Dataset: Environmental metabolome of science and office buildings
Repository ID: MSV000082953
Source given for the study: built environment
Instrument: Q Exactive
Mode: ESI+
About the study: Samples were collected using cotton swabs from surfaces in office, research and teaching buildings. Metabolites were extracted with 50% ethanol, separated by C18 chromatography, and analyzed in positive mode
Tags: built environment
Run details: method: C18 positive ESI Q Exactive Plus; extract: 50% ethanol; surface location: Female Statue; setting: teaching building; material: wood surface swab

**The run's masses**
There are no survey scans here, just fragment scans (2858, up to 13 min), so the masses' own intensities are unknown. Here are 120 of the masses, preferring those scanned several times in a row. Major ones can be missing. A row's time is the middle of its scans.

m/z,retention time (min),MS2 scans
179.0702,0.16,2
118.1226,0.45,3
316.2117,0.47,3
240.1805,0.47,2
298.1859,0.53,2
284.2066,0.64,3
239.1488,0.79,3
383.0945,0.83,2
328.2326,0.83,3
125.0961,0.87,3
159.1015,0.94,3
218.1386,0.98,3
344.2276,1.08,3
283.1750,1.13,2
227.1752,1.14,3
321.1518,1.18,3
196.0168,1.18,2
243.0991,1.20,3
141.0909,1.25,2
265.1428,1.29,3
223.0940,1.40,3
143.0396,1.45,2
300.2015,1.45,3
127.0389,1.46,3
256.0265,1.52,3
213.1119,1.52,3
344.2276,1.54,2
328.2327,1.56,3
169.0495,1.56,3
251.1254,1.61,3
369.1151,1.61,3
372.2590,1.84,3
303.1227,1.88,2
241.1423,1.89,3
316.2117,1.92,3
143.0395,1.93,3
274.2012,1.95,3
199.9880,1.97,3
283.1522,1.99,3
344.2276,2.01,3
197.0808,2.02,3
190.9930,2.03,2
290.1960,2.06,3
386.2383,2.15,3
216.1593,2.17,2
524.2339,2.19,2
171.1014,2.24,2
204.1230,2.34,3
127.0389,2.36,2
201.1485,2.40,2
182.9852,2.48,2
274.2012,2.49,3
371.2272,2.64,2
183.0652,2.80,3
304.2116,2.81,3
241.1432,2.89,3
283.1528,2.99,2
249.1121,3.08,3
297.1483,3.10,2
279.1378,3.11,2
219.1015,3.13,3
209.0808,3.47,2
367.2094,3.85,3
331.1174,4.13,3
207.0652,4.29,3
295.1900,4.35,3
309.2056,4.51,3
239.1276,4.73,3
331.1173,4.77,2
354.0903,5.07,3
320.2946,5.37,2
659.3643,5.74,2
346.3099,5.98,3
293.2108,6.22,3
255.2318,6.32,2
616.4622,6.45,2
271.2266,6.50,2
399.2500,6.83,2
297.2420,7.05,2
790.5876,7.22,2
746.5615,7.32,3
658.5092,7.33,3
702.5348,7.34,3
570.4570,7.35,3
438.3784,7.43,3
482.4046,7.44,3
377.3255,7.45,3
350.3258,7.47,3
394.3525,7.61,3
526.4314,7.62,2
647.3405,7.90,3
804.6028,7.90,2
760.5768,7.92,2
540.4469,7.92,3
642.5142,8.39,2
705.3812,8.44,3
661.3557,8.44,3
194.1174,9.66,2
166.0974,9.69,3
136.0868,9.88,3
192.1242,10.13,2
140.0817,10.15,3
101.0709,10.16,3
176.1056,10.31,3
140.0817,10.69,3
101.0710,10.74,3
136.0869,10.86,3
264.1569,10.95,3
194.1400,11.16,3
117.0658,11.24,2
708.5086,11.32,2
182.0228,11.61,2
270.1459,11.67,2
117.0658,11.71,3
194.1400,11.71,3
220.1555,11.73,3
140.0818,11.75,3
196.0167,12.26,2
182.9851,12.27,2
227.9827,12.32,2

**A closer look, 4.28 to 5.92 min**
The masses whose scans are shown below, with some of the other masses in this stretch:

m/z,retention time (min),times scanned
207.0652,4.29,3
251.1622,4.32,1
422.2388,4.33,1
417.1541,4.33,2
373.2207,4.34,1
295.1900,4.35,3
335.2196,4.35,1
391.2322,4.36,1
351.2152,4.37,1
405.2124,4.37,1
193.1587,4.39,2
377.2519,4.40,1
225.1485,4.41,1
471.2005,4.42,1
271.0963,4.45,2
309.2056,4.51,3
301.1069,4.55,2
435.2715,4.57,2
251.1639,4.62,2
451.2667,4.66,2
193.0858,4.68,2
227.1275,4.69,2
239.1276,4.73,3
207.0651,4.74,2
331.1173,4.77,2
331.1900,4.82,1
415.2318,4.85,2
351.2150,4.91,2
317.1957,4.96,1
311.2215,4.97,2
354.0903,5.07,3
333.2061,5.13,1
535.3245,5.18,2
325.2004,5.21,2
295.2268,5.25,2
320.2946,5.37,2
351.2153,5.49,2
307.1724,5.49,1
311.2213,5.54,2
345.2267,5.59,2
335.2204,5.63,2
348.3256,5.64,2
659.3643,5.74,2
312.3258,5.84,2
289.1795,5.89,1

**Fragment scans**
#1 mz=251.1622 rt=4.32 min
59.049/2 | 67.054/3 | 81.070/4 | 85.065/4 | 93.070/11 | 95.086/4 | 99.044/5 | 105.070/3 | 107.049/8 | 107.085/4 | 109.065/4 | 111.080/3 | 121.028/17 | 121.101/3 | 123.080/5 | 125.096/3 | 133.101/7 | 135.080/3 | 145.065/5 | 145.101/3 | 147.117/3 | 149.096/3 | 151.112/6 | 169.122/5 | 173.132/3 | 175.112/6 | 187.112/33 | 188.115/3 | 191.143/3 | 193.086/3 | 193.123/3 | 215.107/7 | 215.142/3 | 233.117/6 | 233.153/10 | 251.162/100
Best ion formula, uncertain: C13H24NaO3+. This scan alone may not settle the call.

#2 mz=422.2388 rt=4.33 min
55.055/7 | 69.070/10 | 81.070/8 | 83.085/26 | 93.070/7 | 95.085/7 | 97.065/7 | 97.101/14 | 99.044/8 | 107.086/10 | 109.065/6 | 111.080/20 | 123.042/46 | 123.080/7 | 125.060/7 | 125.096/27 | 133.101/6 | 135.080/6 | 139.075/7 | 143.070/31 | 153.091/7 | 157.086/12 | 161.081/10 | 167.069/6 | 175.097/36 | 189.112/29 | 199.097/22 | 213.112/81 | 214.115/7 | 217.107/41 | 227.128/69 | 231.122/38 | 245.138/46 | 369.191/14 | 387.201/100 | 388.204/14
Best ion formula, uncertain: C19H36NO9+.
Peak assignments:
387.201: C19H31O8+
369.191: C19H29O7+
245.138: C12H21O5+
231.122: C11H19O5+
227.128: C12H19O4+
217.107: C10H17O5+
213.112: C11H17O4+
199.097: C10H15O4+
189.112: C9H17O4+
175.097: C8H15O4+
161.081: C7H13O4+
157.086: C8H13O3+
153.091: C9H13O2+
143.070: C7H11O3+
139.075: C8H11O2+
135.080: C9H11O+
133.101: C10H13+
125.096: C8H13O+
125.060: C7H9O2+
123.080: C8H11O+
111.080: C7H11O+
109.065: C7H9O+
107.086: C8H11+
99.044: C5H7O2+
97.101: C7H13+
97.065: C6H9O+
95.085: C7H11+
93.070: C7H9+
83.085: C6H11+
81.070: C6H9+
69.070: C5H9+
55.055: C4H7+

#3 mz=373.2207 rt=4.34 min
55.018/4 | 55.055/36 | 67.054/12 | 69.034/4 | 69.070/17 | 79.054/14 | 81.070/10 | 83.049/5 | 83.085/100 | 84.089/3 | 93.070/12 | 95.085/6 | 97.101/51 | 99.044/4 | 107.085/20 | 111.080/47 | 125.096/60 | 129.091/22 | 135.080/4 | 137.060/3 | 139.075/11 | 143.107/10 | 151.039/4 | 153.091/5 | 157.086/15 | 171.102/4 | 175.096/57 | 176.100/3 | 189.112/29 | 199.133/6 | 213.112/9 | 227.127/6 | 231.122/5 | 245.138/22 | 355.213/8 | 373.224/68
Best ion formula, uncertain: C19H33O7+.
Peak assignments:
373.224: C19H33O7+ (precursor)
245.138: C12H21O5+
231.122: C11H19O5+
227.127: C12H19O4+
213.112: C11H17O4+
199.133: C11H19O3+
189.112: C9H17O4+
175.096: C8H15O4+
157.086: C8H13O3+
153.091: C9H13O2+
151.039: C8H7O3+
143.107: C8H15O2+
139.075: C8H11O2+
135.080: C9H11O+
129.091: C7H13O2+
125.096: C8H13O+
111.080: C7H11O+
107.085: C8H11+
99.044: C5H7O2+
97.101: C7H13+
95.085: C7H11+
93.070: C7H9+
83.085: C6H11+
83.049: C5H7O+
81.070: C6H9+
79.054: C6H7+
69.070: C5H9+
69.034: C4H5O+
67.054: C5H7+
55.055: C4H7+
55.018: C3H3O+

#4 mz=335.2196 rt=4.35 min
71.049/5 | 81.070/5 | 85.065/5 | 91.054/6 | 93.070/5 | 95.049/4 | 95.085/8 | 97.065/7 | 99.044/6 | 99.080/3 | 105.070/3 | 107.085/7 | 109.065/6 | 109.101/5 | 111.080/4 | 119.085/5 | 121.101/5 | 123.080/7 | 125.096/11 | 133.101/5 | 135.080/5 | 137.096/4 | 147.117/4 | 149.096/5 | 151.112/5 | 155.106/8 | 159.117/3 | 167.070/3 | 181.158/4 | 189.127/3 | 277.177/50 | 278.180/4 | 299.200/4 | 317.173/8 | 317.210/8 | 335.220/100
Small ions: 167.070 C9H11O3+, 159.117 C12H15+, 155.106 C9H15O2+, 151.112 C10H15O+, 147.117 C11H15+, 137.096 C9H13O+, 135.080 C9H11O+, 133.101 C10H13+, 125.096 C8H13O+, 123.080 C8H11O+, 121.101 C9H13+, 119.085 C9H11+, 111.080 C7H11O+, 109.101 C8H13+, 109.065 C7H9O+, 107.085 C8H11+, 105.070 C8H9+, 99.080 C6H11O+, 99.044 C5H7O2+, 97.065 C6H9O+, 95.085 C7H11+, 95.049 C6H7O+, 93.070 C7H9+, 91.054 C7H7+, 85.065 C5H9O+, 81.070 C6H9+, 71.049 C4H7O+.

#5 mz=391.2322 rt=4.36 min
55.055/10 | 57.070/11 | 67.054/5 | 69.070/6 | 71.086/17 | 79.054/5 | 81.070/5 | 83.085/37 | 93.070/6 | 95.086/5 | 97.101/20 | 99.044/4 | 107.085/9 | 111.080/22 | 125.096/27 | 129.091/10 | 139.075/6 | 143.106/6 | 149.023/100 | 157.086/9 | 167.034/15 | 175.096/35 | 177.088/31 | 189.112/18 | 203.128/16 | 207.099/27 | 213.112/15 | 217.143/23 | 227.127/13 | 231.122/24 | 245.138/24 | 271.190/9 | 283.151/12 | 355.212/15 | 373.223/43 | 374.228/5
Best ion formula, uncertain: C19H35O8+.
Peak assignments:
355.212: C19H31O6+
271.190: C15H27O4+
245.138: C12H21O5+
231.122: C11H19O5+
227.127: C12H19O4+
217.143: C11H21O4+
213.112: C11H17O4+
203.128: C10H19O4+
189.112: C9H17O4+
175.096: C8H15O4+
167.034: C8H7O4+
157.086: C8H13O3+
149.023: C8H5O3+
143.106: C8H15O2+
139.075: C8H11O2+
129.091: C7H13O2+
125.096: C8H13O+
111.080: C7H11O+
107.085: C8H11+
99.044: C5H7O2+
97.101: C7H13+
95.086: C7H11+
93.070: C7H9+
83.085: C6H11+
81.070: C6H9+
79.054: C6H7+
71.086: C5H11+
69.070: C5H9+
67.054: C5H7+
57.070: C4H9+
55.055: C4H7+

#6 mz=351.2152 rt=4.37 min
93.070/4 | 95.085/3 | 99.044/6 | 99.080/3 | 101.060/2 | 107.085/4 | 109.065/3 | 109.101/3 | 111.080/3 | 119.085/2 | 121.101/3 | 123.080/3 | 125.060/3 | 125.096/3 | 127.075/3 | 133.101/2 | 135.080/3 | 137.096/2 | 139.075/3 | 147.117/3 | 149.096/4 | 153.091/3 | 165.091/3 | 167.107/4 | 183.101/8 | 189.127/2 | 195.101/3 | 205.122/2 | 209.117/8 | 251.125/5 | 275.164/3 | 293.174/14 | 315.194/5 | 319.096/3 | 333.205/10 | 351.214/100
Mass differences fit H2O to 333.205, 2 H2O to 315.194. Candidate ion formulas, none certain: C20H31O5+ 0.89. Under C20H31O5+: fragment formulas: 333.205 C20H29O4+, 315.194 C20H27O3+, 293.174 C17H25O4+, 275.164 C17H23O3+, 209.117 C12H17O3+, 205.122 C13H17O2+, 195.101 C11H15O3+, 189.127 C13H17O+, 183.101 C10H15O3+, 167.107 C10H15O2+, 165.091 C10H13O2+, 153.091 C9H13O2+, 149.096 C10H13O+, 147.117 C11H15+, 139.075 C8H11O2+, 137.096 C9H13O+, 135.080 C9H11O+, 133.101 C10H13+, 127.075 C7H11O2+, 125.096 C8H13O+, 125.060 C7H9O2+, 123.080 C8H11O+, 121.101 C9H13+, 119.085 C9H11+, 111.080 C7H11O+, 109.101 C8H13+, 109.065 C7H9O+, 107.085 C8H11+, 101.060 C5H9O2+, 99.080 C6H11O+, 99.044 C5H7O2+, 95.085 C7H11+, 93.070 C7H9+. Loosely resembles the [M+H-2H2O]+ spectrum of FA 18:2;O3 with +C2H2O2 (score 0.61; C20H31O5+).

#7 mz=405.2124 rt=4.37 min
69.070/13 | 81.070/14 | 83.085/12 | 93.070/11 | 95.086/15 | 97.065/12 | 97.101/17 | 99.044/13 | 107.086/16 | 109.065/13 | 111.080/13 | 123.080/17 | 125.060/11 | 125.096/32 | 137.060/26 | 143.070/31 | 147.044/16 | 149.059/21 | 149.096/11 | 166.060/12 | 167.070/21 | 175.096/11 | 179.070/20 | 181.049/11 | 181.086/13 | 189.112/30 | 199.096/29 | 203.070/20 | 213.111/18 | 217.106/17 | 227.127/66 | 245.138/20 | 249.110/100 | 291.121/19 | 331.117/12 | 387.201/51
Ion formula C19H33O9+; adduct and structure open. Class: Glycerolipids.
Peak assignments:
387.201: C19H31O8+
245.138: C12H21O5+
227.127: C12H19O4+
217.106: C10H17O5+
213.111: C11H17O4+
203.070: C12H11O3+
199.096: C10H15O4+
189.112: C9H17O4+
181.086: C10H13O3+
181.049: C9H9O4+
179.070: C10H11O3+
175.096: C8H15O4+
167.070: C9H11O3+
149.096: C10H13O+
149.059: C9H9O2+
147.044: C9H7O2+
143.070: C7H11O3+
137.060: C8H9O2+
125.096: C8H13O+
125.060: C7H9O2+
123.080: C8H11O+
111.080: C7H11O+
109.065: C7H9O+
107.086: C8H11+
99.044: C5H7O2+
97.101: C7H13+
97.065: C6H9O+
95.086: C7H11+
93.070: C7H9+
83.085: C6H11+
81.070: C6H9+
69.070: C5H9+

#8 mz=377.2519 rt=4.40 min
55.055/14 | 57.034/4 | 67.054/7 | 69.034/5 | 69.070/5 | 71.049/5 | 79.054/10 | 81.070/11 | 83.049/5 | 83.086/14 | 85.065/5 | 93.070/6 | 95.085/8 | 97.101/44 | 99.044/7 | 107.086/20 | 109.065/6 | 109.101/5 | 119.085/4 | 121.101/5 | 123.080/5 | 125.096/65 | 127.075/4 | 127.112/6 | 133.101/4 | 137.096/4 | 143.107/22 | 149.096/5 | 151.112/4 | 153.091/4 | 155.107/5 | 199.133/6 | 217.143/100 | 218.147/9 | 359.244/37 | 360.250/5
Best ion formula, uncertain: C19H37O7+.
Peak assignments:
217.143: C11H21O4+
199.133: C11H19O3+
155.107: C9H15O2+
153.091: C9H13O2+
149.096: C10H13O+
143.107: C8H15O2+
137.096: C9H13O+
133.101: C10H13+
127.112: C8H15O+
125.096: C8H13O+
123.080: C8H11O+
121.101: C9H13+
119.085: C9H11+
109.101: C8H13+
109.065: C7H9O+
107.086: C8H11+
99.044: C5H7O2+
97.101: C7H13+
95.085: C7H11+
93.070: C7H9+
85.065: C5H9O+
83.086: C6H11+
83.049: C5H7O+
81.070: C6H9+
79.054: C6H7+
71.049: C4H7O+
69.070: C5H9+
69.034: C4H5O+
67.054: C5H7+
57.034: C3H5O+
55.055: C4H7+

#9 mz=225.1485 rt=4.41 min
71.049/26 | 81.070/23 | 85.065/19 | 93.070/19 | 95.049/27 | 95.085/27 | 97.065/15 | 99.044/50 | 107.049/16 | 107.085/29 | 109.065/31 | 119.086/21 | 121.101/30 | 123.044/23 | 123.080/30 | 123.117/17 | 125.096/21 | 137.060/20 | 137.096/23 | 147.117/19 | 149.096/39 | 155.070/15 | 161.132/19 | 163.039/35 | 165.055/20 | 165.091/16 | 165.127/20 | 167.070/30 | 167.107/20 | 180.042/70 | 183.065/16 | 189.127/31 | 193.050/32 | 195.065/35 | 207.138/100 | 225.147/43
C13H21O3+; most likely C13H20O3 as [M+H]+. No structure assigned.
Peak assignments:
225.147: C13H21O3+ (precursor)
207.138: C13H19O2+
189.127: C13H17O+
167.107: C10H15O2+
167.070: C9H11O3+
165.127: C11H17O+
165.091: C10H13O2+
161.132: C12H17+
155.070: C8H11O3+
149.096: C10H13O+
147.117: C11H15+
137.096: C9H13O+
137.060: C8H9O2+
125.096: C8H13O+
123.117: C9H15+
123.080: C8H11O+
123.044: C7H7O2+
121.101: C9H13+
119.086: C9H11+
109.065: C7H9O+
107.085: C8H11+
107.049: C7H7O+
99.044: C5H7O2+
97.065: C6H9O+
95.085: C7H11+
95.049: C6H7O+
93.070: C7H9+
85.065: C5H9O+
81.070: C6H9+
71.049: C4H7O+

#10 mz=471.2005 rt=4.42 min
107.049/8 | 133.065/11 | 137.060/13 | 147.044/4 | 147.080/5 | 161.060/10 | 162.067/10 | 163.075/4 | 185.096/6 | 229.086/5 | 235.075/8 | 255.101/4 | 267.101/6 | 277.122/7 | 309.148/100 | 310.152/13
Best ion formula, uncertain: C26H31O8+.
Peak assignments:
309.148: C20H21O3+
277.122: C19H17O2+
267.101: C17H15O3+
255.101: C16H15O3+
235.075: C16H11O2+
229.086: C14H13O3+
185.096: C13H13O+
163.075: C10H11O2+
162.067: C10H10O2+•
161.060: C10H9O2+
147.080: C10H11O+
137.060: C8H9O2+
133.065: C9H9O+
107.049: C7H7O+

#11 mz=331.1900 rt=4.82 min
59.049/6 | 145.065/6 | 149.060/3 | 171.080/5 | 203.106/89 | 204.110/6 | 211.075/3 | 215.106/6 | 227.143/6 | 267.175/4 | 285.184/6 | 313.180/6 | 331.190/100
Ion formula C20H27O4+; adduct and structure open.
Peak assignments:
331.190: C20H27O4+ (precursor)
313.180: C20H25O3+
285.184: C19H25O2+
267.175: C19H23O+
227.143: C16H19O+
215.106: C14H15O2+
203.106: C13H15O2+
171.080: C12H11O+
145.065: C10H9O+
59.049: C3H7O+

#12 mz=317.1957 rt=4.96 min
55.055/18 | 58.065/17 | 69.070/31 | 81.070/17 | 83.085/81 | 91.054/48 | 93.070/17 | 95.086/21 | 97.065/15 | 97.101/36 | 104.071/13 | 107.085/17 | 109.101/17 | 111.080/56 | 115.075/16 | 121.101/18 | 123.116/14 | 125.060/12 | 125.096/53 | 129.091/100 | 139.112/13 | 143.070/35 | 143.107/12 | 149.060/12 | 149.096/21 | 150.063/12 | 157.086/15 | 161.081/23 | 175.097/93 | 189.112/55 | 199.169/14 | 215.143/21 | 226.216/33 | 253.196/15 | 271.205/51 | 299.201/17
C16H29O6+; most likely C16H28O6 as [M+H]+. No structure assigned.
Chance of each structure for C16H28O6 [M+H]+:
14% O=C(O)CCCCCCCOC(=O)CCCCCCC(=O)O (in silico)
4% CCC(CCCC(=O)O)COC(=O)CCCCCCC(=O)O (in silico)
82% not listed
Peak assignments:
215.143: C15H19O+
199.169: C12H23O2+
189.112: C9H17O4+
175.097: C8H15O4+
161.081: C7H13O4+
157.086: C8H13O3+
149.096: C10H13O+
149.060: C9H9O2+
143.107: C8H15O2+
143.070: C7H11O3+
139.112: C9H15O+
129.091: C7H13O2+
125.096: C8H13O+
125.060: C7H9O2+
123.116: C9H15+
121.101: C9H13+
115.075: C6H11O2+
111.080: C7H11O+
109.101: C8H13+
107.085: C8H11+
97.101: C7H13+
97.065: C6H9O+
95.086: C7H11+
93.070: C7H9+
91.054: C7H7+
83.085: C6H11+
81.070: C6H9+
69.070: C5H9+
55.055: C4H7+

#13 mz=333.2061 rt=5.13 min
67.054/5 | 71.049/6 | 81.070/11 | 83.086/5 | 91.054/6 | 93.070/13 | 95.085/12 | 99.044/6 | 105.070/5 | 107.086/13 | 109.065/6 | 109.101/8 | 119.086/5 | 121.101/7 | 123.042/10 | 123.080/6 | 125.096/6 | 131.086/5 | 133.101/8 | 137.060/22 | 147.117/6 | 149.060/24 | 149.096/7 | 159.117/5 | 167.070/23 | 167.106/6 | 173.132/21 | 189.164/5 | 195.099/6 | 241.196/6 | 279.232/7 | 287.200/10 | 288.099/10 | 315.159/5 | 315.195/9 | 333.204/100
Ion formula C20H29O4+; adduct and structure open.
Peak assignments:
333.204: C20H29O4+ (precursor)
315.195: C20H27O3+
287.200: C19H27O2+
241.196: C18H25+
189.164: C14H21+
173.132: C13H17+
167.106: C10H15O2+
167.070: C9H11O3+
159.117: C12H15+
149.096: C10H13O+
149.060: C9H9O2+
147.117: C11H15+
137.060: C8H9O2+
133.101: C10H13+
131.086: C10H11+
125.096: C8H13O+
123.080: C8H11O+
121.101: C9H13+
119.086: C9H11+
109.101: C8H13+
109.065: C7H9O+
107.086: C8H11+
105.070: C8H9+
99.044: C5H7O2+
95.085: C7H11+
93.070: C7H9+
91.054: C7H7+
83.086: C6H11+
81.070: C6H9+
71.049: C4H7O+
67.054: C5H7+

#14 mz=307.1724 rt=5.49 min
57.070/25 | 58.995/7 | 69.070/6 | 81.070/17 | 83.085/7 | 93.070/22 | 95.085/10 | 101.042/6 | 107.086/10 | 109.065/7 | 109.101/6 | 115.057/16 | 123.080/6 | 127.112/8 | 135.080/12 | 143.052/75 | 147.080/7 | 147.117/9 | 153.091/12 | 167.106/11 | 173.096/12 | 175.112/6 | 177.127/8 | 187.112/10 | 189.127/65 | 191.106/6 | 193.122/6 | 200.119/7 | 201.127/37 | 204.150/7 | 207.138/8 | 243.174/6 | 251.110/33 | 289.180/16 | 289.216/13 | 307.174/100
Mass differences fit C4H8 to 251.110. Candidate ion formulas, none certain: C18H27O2S+ 0.77. Under C18H27O2S+: assigned product ions: 251.110 C14H19O2S+, 243.174 C17H23O+, 207.138 C13H19O2+, 201.127 C14H17O+, 193.122 C12H17O2+, 191.106 C12H15O2+, 189.127 C13H17O+, 187.112 C13H15O+, 177.127 C12H17O+, 175.112 C12H15O+, 173.096 C12H13O+, 167.106 C10H15O2+, 153.091 C9H13O2+, 147.117 C11H15+, 147.080 C10H11O+, 143.052 C7H11OS+, 135.080 C9H11O+, 127.112 C8H15O+, 123.080 C8H11O+, 115.057 C6H11S+, 109.101 C8H13+, 109.065 C7H9O+, 107.086 C8H11+, 101.042 C5H9S+, 95.085 C7H11+, 93.070 C7H9+, 83.085 C6H11+, 81.070 C6H9+, 69.070 C5H9+, 58.995 C2H3S+, 57.070 C4H9+.

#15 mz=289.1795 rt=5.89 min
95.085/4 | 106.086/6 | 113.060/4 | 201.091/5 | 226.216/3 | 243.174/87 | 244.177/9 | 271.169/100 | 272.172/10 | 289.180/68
C18H25O3+; most likely C18H24O3 as [M+H]+. No structure assigned.
Peak assignments:
289.180: C18H25O3+ (precursor)
271.169: C18H23O2+
243.174: C17H23O+
201.091: C13H13O2+
113.060: C6H9O2+

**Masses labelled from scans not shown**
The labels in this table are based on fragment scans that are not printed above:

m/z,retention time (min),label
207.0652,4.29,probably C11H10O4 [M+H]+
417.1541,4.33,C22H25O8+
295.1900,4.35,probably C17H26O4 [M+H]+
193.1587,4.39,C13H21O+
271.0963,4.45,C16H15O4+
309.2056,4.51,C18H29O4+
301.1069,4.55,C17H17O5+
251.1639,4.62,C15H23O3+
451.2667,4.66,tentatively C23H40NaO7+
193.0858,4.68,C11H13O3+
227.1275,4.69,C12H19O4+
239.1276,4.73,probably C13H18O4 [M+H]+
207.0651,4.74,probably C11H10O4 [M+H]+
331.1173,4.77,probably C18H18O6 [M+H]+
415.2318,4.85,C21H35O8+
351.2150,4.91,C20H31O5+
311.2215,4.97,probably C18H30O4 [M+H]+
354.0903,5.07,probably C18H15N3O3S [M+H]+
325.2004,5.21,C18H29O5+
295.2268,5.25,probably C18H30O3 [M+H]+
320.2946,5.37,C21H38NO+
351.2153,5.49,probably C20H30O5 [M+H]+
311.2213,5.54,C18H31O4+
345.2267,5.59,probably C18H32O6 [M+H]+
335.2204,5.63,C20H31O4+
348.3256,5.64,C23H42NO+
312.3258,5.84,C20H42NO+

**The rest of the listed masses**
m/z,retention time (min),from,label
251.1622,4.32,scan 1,tentatively C13H24NaO3+
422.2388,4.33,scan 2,tentatively C19H36NO9+
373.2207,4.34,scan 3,tentatively C19H33O7+
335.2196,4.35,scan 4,unlabelled
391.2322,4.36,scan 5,tentatively C19H35O8+
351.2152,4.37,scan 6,unlabelled
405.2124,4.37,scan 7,C19H33O9+
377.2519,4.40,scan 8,tentatively C19H37O7+
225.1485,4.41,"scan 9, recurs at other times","probably C13H20O3 [M+H]+ (perhaps background, or a peak's tail)"
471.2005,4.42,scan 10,tentatively C26H31O8+
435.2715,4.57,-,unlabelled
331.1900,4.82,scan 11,C20H27O4+
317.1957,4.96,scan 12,probably C16H28O6 [M+H]+
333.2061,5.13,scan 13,C20H29O4+
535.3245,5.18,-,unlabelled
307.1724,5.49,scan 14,unlabelled
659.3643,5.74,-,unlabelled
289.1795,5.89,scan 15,probably C18H24O3 [M+H]+